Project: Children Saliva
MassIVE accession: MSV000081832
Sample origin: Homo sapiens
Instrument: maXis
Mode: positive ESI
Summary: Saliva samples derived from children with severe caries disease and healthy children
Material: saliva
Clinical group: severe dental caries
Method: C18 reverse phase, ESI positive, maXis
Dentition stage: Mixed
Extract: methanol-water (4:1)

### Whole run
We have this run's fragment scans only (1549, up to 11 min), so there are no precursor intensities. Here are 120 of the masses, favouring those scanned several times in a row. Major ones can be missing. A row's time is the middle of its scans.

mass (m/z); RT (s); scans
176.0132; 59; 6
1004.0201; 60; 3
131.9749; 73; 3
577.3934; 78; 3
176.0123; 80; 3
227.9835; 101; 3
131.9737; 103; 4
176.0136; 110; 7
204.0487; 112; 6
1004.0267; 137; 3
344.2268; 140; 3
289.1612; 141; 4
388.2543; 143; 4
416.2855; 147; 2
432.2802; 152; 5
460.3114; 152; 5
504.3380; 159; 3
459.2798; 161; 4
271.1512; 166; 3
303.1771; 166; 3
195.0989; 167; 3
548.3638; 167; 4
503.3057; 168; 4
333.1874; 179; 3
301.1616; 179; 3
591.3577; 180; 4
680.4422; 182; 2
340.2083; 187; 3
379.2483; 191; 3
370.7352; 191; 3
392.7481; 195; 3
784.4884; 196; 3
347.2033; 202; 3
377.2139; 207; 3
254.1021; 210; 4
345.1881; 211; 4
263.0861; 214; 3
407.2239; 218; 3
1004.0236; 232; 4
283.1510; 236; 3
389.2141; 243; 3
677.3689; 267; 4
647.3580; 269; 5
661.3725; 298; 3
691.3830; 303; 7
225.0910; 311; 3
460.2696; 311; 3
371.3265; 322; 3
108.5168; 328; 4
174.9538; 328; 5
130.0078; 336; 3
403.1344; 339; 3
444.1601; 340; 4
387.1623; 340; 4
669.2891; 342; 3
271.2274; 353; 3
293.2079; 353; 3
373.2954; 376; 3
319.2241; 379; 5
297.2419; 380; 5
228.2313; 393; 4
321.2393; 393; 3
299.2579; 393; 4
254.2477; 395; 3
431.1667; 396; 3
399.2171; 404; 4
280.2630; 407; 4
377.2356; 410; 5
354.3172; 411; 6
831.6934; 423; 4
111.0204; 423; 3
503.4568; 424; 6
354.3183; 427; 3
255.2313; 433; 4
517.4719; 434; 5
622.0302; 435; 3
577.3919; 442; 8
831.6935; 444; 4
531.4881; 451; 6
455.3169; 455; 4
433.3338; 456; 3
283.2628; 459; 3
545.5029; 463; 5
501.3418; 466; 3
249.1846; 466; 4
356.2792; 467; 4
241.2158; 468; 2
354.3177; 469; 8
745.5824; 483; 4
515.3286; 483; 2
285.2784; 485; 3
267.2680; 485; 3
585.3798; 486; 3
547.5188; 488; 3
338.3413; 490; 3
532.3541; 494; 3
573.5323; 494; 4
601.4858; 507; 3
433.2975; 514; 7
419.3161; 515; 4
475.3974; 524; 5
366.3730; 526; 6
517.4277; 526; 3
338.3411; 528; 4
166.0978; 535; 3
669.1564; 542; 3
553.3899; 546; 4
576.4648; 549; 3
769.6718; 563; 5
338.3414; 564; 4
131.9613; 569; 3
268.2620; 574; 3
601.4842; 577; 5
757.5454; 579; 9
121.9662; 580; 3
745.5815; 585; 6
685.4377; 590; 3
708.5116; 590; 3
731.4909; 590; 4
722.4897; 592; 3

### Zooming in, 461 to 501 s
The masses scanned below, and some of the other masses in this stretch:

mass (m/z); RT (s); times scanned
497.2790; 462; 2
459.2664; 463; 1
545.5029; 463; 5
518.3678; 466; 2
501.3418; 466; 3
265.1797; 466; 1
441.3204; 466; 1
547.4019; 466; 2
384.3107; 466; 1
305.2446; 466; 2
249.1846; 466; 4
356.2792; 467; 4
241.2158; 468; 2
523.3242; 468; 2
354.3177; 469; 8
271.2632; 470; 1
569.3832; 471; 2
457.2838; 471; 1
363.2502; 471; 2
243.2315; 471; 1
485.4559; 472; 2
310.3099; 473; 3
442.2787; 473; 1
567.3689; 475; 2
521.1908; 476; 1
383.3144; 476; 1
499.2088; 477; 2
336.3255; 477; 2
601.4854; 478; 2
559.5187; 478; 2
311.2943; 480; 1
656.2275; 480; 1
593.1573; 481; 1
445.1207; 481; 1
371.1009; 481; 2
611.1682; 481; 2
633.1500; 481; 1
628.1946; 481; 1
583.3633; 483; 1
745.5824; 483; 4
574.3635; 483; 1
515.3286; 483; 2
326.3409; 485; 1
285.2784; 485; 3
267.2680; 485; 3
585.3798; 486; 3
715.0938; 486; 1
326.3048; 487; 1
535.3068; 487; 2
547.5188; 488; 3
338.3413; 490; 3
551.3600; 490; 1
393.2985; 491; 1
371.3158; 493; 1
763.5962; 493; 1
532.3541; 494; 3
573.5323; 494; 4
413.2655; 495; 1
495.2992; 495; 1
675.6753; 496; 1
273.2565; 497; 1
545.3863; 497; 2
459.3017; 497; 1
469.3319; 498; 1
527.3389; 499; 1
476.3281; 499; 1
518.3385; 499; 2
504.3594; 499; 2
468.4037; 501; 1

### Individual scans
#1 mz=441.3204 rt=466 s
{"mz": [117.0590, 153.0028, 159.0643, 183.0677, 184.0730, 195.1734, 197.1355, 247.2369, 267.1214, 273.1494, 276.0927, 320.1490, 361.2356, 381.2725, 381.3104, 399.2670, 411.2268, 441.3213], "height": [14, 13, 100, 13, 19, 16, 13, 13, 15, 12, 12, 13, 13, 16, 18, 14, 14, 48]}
Tentative composition C25H45O6+. This scan alone may not settle the call. Much of the strong signal is not assigned to this ion.

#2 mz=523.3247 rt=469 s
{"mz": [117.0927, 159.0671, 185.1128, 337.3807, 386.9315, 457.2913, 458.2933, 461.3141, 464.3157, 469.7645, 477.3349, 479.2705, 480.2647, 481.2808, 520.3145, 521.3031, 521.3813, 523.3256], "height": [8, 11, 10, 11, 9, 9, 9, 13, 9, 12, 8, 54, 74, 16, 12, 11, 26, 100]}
Tentative composition C27H48NaO8+. Another ion of the same compound would help confirm this.

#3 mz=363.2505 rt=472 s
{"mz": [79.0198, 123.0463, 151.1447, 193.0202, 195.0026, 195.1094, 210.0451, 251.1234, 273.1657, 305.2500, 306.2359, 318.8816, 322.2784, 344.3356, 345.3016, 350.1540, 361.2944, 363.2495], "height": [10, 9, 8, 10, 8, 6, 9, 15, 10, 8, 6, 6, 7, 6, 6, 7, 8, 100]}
Tentative composition C20H36NaO4+.

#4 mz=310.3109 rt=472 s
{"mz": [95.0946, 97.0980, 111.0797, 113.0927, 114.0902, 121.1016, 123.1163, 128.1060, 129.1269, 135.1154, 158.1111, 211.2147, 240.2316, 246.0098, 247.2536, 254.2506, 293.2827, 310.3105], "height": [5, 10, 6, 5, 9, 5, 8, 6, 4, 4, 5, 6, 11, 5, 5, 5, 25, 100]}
A weak lead: FA 20:1 amide, C20H39NO, [M+H]+.

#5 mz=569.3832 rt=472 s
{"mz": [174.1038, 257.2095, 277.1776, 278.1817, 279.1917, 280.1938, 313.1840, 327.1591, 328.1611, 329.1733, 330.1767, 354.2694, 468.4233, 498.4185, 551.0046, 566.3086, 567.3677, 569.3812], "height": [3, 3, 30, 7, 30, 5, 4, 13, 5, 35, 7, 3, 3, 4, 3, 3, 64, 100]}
Tentative composition C35H53O6+. This scan alone may not settle the call.

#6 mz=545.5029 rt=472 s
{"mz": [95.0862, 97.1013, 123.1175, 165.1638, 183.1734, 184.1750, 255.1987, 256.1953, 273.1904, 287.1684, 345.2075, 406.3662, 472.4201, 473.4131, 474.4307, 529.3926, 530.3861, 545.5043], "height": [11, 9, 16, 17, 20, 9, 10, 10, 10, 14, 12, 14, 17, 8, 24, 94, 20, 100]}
By mass alone: 165.1638 C12H21+, 123.1175 C9H15+, 97.1013 C7H13+, 95.0862 C7H11+. Formula: undetermined. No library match.

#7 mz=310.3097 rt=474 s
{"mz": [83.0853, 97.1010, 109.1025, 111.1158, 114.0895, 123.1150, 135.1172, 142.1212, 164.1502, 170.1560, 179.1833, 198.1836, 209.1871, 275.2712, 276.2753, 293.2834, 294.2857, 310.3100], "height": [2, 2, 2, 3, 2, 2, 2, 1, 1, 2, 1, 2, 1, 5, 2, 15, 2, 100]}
The ion is C20H40NO+. Estimated probability 0.98.
Assigned peaks: 310.3100 C20H40NO+ (precursor) | 293.2834 C20H37O+ (NH3 lost) | 275.2712 C20H35+ (H2O + NH3 lost) | 135.1172 C10H15+ | 111.1158 C8H15+ (C12H25NO lost) | 97.1010 C7H13+ | 83.0853 C6H11+

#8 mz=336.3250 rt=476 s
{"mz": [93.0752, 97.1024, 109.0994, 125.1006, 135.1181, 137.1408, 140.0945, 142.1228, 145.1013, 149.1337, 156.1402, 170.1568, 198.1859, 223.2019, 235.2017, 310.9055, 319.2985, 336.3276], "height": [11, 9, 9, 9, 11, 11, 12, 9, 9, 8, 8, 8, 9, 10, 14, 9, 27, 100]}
A weak lead: FA 22:2 amide, C22H41NO, [M+H]+.

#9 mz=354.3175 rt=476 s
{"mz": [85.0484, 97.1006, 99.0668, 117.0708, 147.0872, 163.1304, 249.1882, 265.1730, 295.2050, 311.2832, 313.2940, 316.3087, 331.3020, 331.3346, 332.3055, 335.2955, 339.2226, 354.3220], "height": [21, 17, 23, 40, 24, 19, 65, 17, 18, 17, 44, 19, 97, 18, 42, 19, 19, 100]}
By mass alone: 117.0708 C9H9+, 97.1006 C7H13+. Formula: undetermined. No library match.

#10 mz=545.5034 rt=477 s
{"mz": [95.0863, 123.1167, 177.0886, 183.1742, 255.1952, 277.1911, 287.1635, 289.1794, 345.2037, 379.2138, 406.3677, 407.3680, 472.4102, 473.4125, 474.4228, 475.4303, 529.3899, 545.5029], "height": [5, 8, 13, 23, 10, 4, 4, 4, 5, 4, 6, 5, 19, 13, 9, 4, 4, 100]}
By mass alone: 123.1167 C9H15+, 95.0863 C7H11+. Formula: undetermined. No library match.

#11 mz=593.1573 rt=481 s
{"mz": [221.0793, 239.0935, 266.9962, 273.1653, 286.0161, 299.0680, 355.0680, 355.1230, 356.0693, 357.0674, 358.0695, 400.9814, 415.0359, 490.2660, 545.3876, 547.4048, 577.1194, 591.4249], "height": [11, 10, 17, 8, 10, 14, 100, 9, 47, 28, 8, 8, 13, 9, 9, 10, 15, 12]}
Formula: undetermined. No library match.

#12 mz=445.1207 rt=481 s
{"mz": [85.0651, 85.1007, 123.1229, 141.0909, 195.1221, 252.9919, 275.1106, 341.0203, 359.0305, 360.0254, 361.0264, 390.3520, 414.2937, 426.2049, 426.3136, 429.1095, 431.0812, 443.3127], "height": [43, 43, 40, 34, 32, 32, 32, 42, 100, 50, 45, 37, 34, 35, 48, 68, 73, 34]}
By mass alone: 85.1007 C6H13+, 85.0651 C5H9O+. Formula: undetermined. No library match.

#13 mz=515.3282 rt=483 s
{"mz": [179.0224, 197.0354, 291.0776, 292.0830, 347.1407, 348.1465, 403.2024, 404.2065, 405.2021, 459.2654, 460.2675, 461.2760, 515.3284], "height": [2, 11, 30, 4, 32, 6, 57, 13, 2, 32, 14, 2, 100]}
C31H48O4P+; most likely C31H47O4P as [M+H]+. No structure assigned. Estimated probability 0.88.
Assigned peaks: 515.3284 C31H48O4P+ (precursor) | 459.2654 C27H40O4P+ (C4H8 lost) | 403.2024 C23H32O4P+ (C8H16 lost) | 347.1407 C19H24O4P+ (C12H24 lost) | 291.0776 C15H16O4P+ | 197.0354 C9H10O3P+
Possible structures for C31H47O4P [M+H]+ (probability): CC(=O)CP(=O)(Oc1ccc(C(C)(C)C)cc1C(C)(C)C)Oc1ccc(C(C)(C)C)cc1C(C)(C)C (in silico): 6% | CC(C)(C)c1cc2c(c(C(C)(C)C)c1)OP(=O)(O)Oc1c(cc(C(C)(C)C)cc1C(C)(C)C)CCC2: 6% | something else: 88%

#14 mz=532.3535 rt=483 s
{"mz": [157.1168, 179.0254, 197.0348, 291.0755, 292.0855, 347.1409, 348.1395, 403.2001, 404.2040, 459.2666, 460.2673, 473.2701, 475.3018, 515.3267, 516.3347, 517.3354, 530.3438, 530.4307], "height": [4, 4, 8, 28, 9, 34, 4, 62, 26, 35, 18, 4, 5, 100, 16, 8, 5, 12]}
Tentative composition C31H51NO4P+. Another ion of the same compound would help confirm this. Estimated probability 0.61.
Assigned peaks: 516.3347 C31H49O4P+• | 515.3267 C31H48O4P+ (NH3 lost) | 459.2666 C27H40O4P+ (C4H11N lost) | 347.1409 C19H24O4P+ (C12H27N lost) | 197.0348 C9H10O3P+

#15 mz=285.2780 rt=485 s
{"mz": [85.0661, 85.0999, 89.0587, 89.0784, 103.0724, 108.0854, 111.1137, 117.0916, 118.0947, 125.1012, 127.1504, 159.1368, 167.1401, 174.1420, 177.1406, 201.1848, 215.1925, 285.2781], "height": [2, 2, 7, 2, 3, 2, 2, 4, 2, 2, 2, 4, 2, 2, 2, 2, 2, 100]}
Tentative composition C18H37O2+.

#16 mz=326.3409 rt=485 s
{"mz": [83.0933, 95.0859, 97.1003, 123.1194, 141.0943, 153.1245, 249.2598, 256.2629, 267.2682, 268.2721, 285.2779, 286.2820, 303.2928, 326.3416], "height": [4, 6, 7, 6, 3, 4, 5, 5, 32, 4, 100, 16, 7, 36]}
Mass differences fit C3H9N to 267.2682. By mass alone: 97.1003 C7H13+, 95.0859 C7H11+. Formula: undetermined. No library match.

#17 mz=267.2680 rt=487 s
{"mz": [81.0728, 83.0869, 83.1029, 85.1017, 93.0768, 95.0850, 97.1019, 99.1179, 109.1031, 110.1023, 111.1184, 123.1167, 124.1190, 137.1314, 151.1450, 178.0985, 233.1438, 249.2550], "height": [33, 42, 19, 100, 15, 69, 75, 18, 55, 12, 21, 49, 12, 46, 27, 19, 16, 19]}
The ion is C18H35O+. This scan alone may not settle the call.

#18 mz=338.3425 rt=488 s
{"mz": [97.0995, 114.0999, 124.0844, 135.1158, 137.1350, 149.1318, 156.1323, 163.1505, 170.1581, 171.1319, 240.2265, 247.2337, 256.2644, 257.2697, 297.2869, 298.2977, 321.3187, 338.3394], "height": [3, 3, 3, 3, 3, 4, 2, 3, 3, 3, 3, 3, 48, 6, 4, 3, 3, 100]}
C22H44NO+; most likely C22H43NO as [M+H]+. No structure assigned. Estimated probability 0.84.
Assigned peaks: 338.3394 C22H44NO+ (precursor) | 256.2644 C16H34NO+ (C6H10 lost) | 149.1318 C11H17+ | 135.1158 C10H15+

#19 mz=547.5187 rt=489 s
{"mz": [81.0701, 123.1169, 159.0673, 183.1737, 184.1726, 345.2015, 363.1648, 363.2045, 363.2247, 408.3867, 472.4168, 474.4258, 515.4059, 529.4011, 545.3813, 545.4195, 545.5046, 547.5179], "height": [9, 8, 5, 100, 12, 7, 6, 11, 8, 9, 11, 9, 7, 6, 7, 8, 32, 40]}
Tentative composition C35H67N2O2+. This scan alone may not settle the call. Estimated probability 0.70.
Assigned peaks: 547.5179 C35H67N2O2+ (precursor) | 183.1737 C12H23O+ | 123.1169 C9H15+ | 81.0701 C6H9+
Possible structures for C35H66N2O2 [M+H]+ (probability): CCCCCCCCCCCCCCCCCCCCCCC1CC(=O)N(C2CC(C)(C)NC(C)(C)C2)C1=O (in silico): 7% | CCCCCCCCCCCCCCCCCCC(C)CC1C(=O)N(C2CC(C)(C)NC(C)(C)C2)C(=O)C1C: 3% | CCCCCCCCCCCCCCCCC(C)C(C)CC1C(=O)N(C2CC(C)(C)NC(C)(C)C2)C(=O)C1C: 3% | something else: 87%

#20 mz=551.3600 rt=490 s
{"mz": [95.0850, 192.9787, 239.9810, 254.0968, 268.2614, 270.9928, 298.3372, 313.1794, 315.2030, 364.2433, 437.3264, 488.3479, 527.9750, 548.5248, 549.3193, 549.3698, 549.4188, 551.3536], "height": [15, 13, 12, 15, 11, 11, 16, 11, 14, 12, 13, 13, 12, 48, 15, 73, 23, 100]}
By mass alone: 95.0850 C7H11+. Formula: undetermined. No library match.

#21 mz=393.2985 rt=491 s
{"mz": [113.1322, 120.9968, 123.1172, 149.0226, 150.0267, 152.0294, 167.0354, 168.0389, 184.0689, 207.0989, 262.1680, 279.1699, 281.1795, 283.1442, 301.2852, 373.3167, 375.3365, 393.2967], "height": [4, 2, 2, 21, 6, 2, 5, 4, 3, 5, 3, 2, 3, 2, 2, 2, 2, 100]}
By mass alone: 123.1172 C9H15+, 113.1322 C8H17+. Formula: undetermined. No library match.

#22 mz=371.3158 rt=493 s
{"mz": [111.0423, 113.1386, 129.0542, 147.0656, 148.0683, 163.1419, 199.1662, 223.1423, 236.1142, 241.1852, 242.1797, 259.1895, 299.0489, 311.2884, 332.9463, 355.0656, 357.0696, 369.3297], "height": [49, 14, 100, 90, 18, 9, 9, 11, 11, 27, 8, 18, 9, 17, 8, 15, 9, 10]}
The ion is C22H43O4+. Estimated probability 0.99.
Assigned peaks: 259.1895 C14H27O4+ (C8H16 lost) | 147.0656 C6H11O4+ | 129.0542 C6H9O3+

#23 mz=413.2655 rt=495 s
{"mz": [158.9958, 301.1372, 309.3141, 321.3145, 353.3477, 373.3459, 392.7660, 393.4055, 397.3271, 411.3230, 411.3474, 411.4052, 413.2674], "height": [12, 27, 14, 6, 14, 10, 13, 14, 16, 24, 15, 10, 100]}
The ion is C24H38NaO4+. This scan alone may not settle the call. Much of the strong signal is not assigned to this ion.

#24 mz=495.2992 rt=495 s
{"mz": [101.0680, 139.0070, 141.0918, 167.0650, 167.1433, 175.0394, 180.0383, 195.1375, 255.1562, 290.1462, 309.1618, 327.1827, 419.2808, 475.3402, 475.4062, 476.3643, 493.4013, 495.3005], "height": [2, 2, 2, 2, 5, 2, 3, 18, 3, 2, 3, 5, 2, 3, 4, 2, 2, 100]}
The ion is C29H45NaO3P+. Another ion of the same compound would help confirm this.

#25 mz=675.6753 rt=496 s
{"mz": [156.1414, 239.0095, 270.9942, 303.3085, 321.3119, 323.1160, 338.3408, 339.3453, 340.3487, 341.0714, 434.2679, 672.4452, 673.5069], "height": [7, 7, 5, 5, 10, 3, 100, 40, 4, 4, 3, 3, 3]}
Tentative composition C44H87N2O2+. Estimated probability 0.63.
Assigned peaks: 338.3408 C22H44NO+

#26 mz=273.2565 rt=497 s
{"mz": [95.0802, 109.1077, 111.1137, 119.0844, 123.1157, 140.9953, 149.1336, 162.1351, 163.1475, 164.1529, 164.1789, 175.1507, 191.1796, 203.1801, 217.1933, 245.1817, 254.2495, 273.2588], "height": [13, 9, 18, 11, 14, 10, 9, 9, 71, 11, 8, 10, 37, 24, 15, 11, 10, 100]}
Tentative composition C20H33+. Estimated probability 0.79.
Assigned peaks: 273.2588 C20H33+ (precursor) | 203.1801 C15H23+ (C5H10 lost) | 191.1796 C14H23+ (C6H10 lost) | 163.1475 C12H19+ (C8H14 lost) | 123.1157 C9H15+ (C11H18 lost) | 119.0844 C9H11+ (C11H22 lost)

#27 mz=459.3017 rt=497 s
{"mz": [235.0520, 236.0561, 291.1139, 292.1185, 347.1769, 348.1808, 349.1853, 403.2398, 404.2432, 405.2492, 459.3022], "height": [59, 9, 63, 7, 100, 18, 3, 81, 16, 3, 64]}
C28H44O3P+; most likely C28H43O3P as [M+H]+. No structure assigned. Estimated probability 0.90.
Assigned peaks: 459.3022 C28H44O3P+ (precursor) | 403.2398 C24H36O3P+ (C4H8 lost) | 347.1769 C20H28O3P+ (C8H16 lost) | 291.1139 C16H20O3P+ (C12H24 lost) | 235.0520 C12H12O3P+
Possible structures for C28H43O3P [M+H]+ (probability): bis(2,4-ditert-butylphenyl) hydrogen phosphite, CC(C)(C)c1ccc(OP(O)Oc2ccc(C(C)(C)C)cc2C(C)(C)C)c(C(C)(C)C)c1: 49% | bis(3,5-ditert-butylphenyl) hydrogen phosphite, CC(C)(C)c1cc(OP(O)Oc2cc(C(C)(C)C)cc(C(C)(C)C)c2)cc(C(C)(C)C)c1: 3% | bis(3,4-ditert-butylphenyl) hydrogen phosphite, CC(C)(C)c1ccc(OP(O)Oc2ccc(C(C)(C)C)c(C(C)(C)C)c2)cc1C(C)(C)C: 3% | something else: 45%

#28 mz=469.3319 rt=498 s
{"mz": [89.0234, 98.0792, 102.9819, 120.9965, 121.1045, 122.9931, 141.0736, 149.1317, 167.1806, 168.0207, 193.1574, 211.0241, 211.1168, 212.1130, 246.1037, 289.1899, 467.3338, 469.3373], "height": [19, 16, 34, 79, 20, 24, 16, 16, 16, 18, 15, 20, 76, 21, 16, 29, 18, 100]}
By mass alone: 149.1317 C11H17+, 89.0234 C3H5O3+. Formula: undetermined. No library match.

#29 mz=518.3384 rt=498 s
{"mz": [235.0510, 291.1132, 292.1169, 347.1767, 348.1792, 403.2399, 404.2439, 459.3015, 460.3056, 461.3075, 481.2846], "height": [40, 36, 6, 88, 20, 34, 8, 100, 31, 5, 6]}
C30H49NO4P+; most likely C30H45O4P as [M+NH4]+. No structure assigned. Estimated probability 0.74.
Assigned peaks: 459.3015 C28H44O3P+ (C2H5NO lost) | 403.2399 C24H36O3P+ (C6H13NO lost) | 347.1767 C20H28O3P+ (C10H21NO lost) | 291.1132 C16H20O3P+ | 235.0510 C12H12O3P+
Possible structures for C30H45O4P [M+NH4]+ (probability): CC(=O)OP(Oc1ccc(C(C)(C)C)cc1C(C)(C)C)Oc1ccc(C(C)(C)C)cc1C(C)(C)C (in silico): 19% | something else: 81%

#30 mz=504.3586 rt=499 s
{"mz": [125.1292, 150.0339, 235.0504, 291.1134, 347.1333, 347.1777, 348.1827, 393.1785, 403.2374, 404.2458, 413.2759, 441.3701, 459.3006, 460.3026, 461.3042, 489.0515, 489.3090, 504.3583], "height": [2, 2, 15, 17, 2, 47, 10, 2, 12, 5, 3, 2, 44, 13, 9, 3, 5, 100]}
Tentative composition C32H46N3O2+. This scan alone may not settle the call. Estimated probability 0.80.
Assigned peaks: 504.3583 C32H46N3O2+ (precursor) | 459.3006 C30H39N2O2+ (C2H7N lost) | 404.2458 C26H32N2O2+• | 403.2374 C26H31N2O2+ (C6H15N lost) | 291.1134 C18H15N2O2+

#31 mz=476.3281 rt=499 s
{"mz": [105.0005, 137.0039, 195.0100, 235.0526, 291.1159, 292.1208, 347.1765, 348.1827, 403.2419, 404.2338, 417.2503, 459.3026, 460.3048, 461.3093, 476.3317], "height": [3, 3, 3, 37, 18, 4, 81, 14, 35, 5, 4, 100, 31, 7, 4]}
Appears at about the same time as scan 27, and together they fit one molecule, C28H43O3P, as [M+H]+ there and [M+NH4]+ here. From this scan alone: Tentatively Elacestrant, CCNCCc1ccc(CN(CC)c2cc(OC)ccc2C2CCc3cc(O)ccc3C2)cc1 (C30H38N2O2, [M+NH4]+). This scan alone may not settle the call. Estimated probability 0.55.
Assigned peaks: 459.3026 C30H39N2O2+ (NH3 lost) | 404.2338 C25H30N3O2+ (C5H12 lost) | 347.1765 C22H23N2O2+ (C8H19N lost)
Possible structures for C30H38N2O2 [M+NH4]+ (probability): Elacestrant, CCNCCc1ccc(CN(CC)c2cc(OC)ccc2C2CCc3cc(O)ccc3C2)cc1: 55% | something else: 45%

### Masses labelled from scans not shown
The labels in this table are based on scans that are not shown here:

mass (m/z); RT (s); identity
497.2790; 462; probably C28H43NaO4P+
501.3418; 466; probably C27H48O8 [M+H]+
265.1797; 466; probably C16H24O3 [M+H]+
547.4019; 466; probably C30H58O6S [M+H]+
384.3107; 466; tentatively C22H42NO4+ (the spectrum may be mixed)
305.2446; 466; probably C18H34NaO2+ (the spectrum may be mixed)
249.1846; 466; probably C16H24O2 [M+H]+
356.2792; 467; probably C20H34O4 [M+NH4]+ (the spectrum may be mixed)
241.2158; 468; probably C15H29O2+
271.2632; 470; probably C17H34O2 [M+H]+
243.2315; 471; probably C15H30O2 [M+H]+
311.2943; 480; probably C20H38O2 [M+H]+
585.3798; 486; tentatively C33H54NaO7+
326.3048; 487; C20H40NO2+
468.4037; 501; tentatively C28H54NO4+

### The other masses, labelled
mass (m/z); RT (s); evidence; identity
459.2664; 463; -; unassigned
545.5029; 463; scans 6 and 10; unassigned
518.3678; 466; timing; probably [M+NH4]+ of the molecule that gives 501.3418 (C27H48O8)
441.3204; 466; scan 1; tentatively C25H45O6+ (the spectrum may be mixed)
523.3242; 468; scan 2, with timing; probably [M+Na]+ of the molecule that gives 501.3418 (C27H48O8)
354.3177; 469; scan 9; unassigned
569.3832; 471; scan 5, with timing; tentatively C35H53O6+, though it may just be [M+Na]+ of the molecule that gives 547.4019 (C30H58O6S)
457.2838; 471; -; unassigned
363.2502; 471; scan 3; tentatively C20H36NaO4+
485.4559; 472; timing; probably [2M+H]+ of the molecule that gives 243.2315 (C15H30O2)
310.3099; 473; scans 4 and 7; tentatively FA 20:1 amide, C20H39NO [M+H]+
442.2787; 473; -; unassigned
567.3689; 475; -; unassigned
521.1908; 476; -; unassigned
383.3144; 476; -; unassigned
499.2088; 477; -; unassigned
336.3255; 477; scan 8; tentatively FA 22:2 amide, C22H41NO [M+H]+, usually a lab contaminant
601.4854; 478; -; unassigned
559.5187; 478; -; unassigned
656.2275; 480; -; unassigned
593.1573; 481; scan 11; unassigned
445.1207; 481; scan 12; unassigned
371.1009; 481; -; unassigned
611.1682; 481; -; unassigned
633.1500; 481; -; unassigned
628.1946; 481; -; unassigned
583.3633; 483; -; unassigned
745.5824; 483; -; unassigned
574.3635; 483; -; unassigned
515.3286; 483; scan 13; probably C31H47O4P [M+H]+
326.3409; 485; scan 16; unassigned
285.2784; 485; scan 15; tentatively C18H37O2+
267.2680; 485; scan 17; probably C18H35O+
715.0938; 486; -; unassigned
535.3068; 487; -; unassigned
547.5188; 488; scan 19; tentatively C35H67N2O2+
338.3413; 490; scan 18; probably C22H43NO [M+H]+
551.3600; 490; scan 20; unassigned
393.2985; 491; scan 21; unassigned
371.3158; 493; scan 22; C22H43O4+
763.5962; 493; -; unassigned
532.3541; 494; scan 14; tentatively C31H51NO4P+
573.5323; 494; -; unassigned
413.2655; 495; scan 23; probably C24H38NaO4+ (the spectrum may be mixed)
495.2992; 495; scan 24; probably C29H45NaO3P+
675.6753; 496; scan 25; tentatively C44H87N2O2+
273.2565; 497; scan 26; tentatively C20H33+
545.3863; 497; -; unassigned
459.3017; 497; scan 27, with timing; probably C28H43O3P [M+H]+, though it may just be [M+H]+ of the molecule that gives 476.3281 (tentatively Elacestrant)
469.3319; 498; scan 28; unassigned
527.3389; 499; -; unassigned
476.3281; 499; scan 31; tentatively Elacestrant, C30H38N2O2 [M+NH4]+
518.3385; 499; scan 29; probably C30H45O4P [M+NH4]+
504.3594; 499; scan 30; tentatively C32H46N3O2+

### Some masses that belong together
- At 466 s, 3 masses probably come from one molecule, C27H48O8: 501.3418 [M+H]+, 523.3242 [M+Na]+ and 518.3678 [M+NH4]+.
- At 471 s, 2 masses probably come from one molecule, C15H30O2: 243.2315 [M+H]+ and 485.4559 [2M+H]+.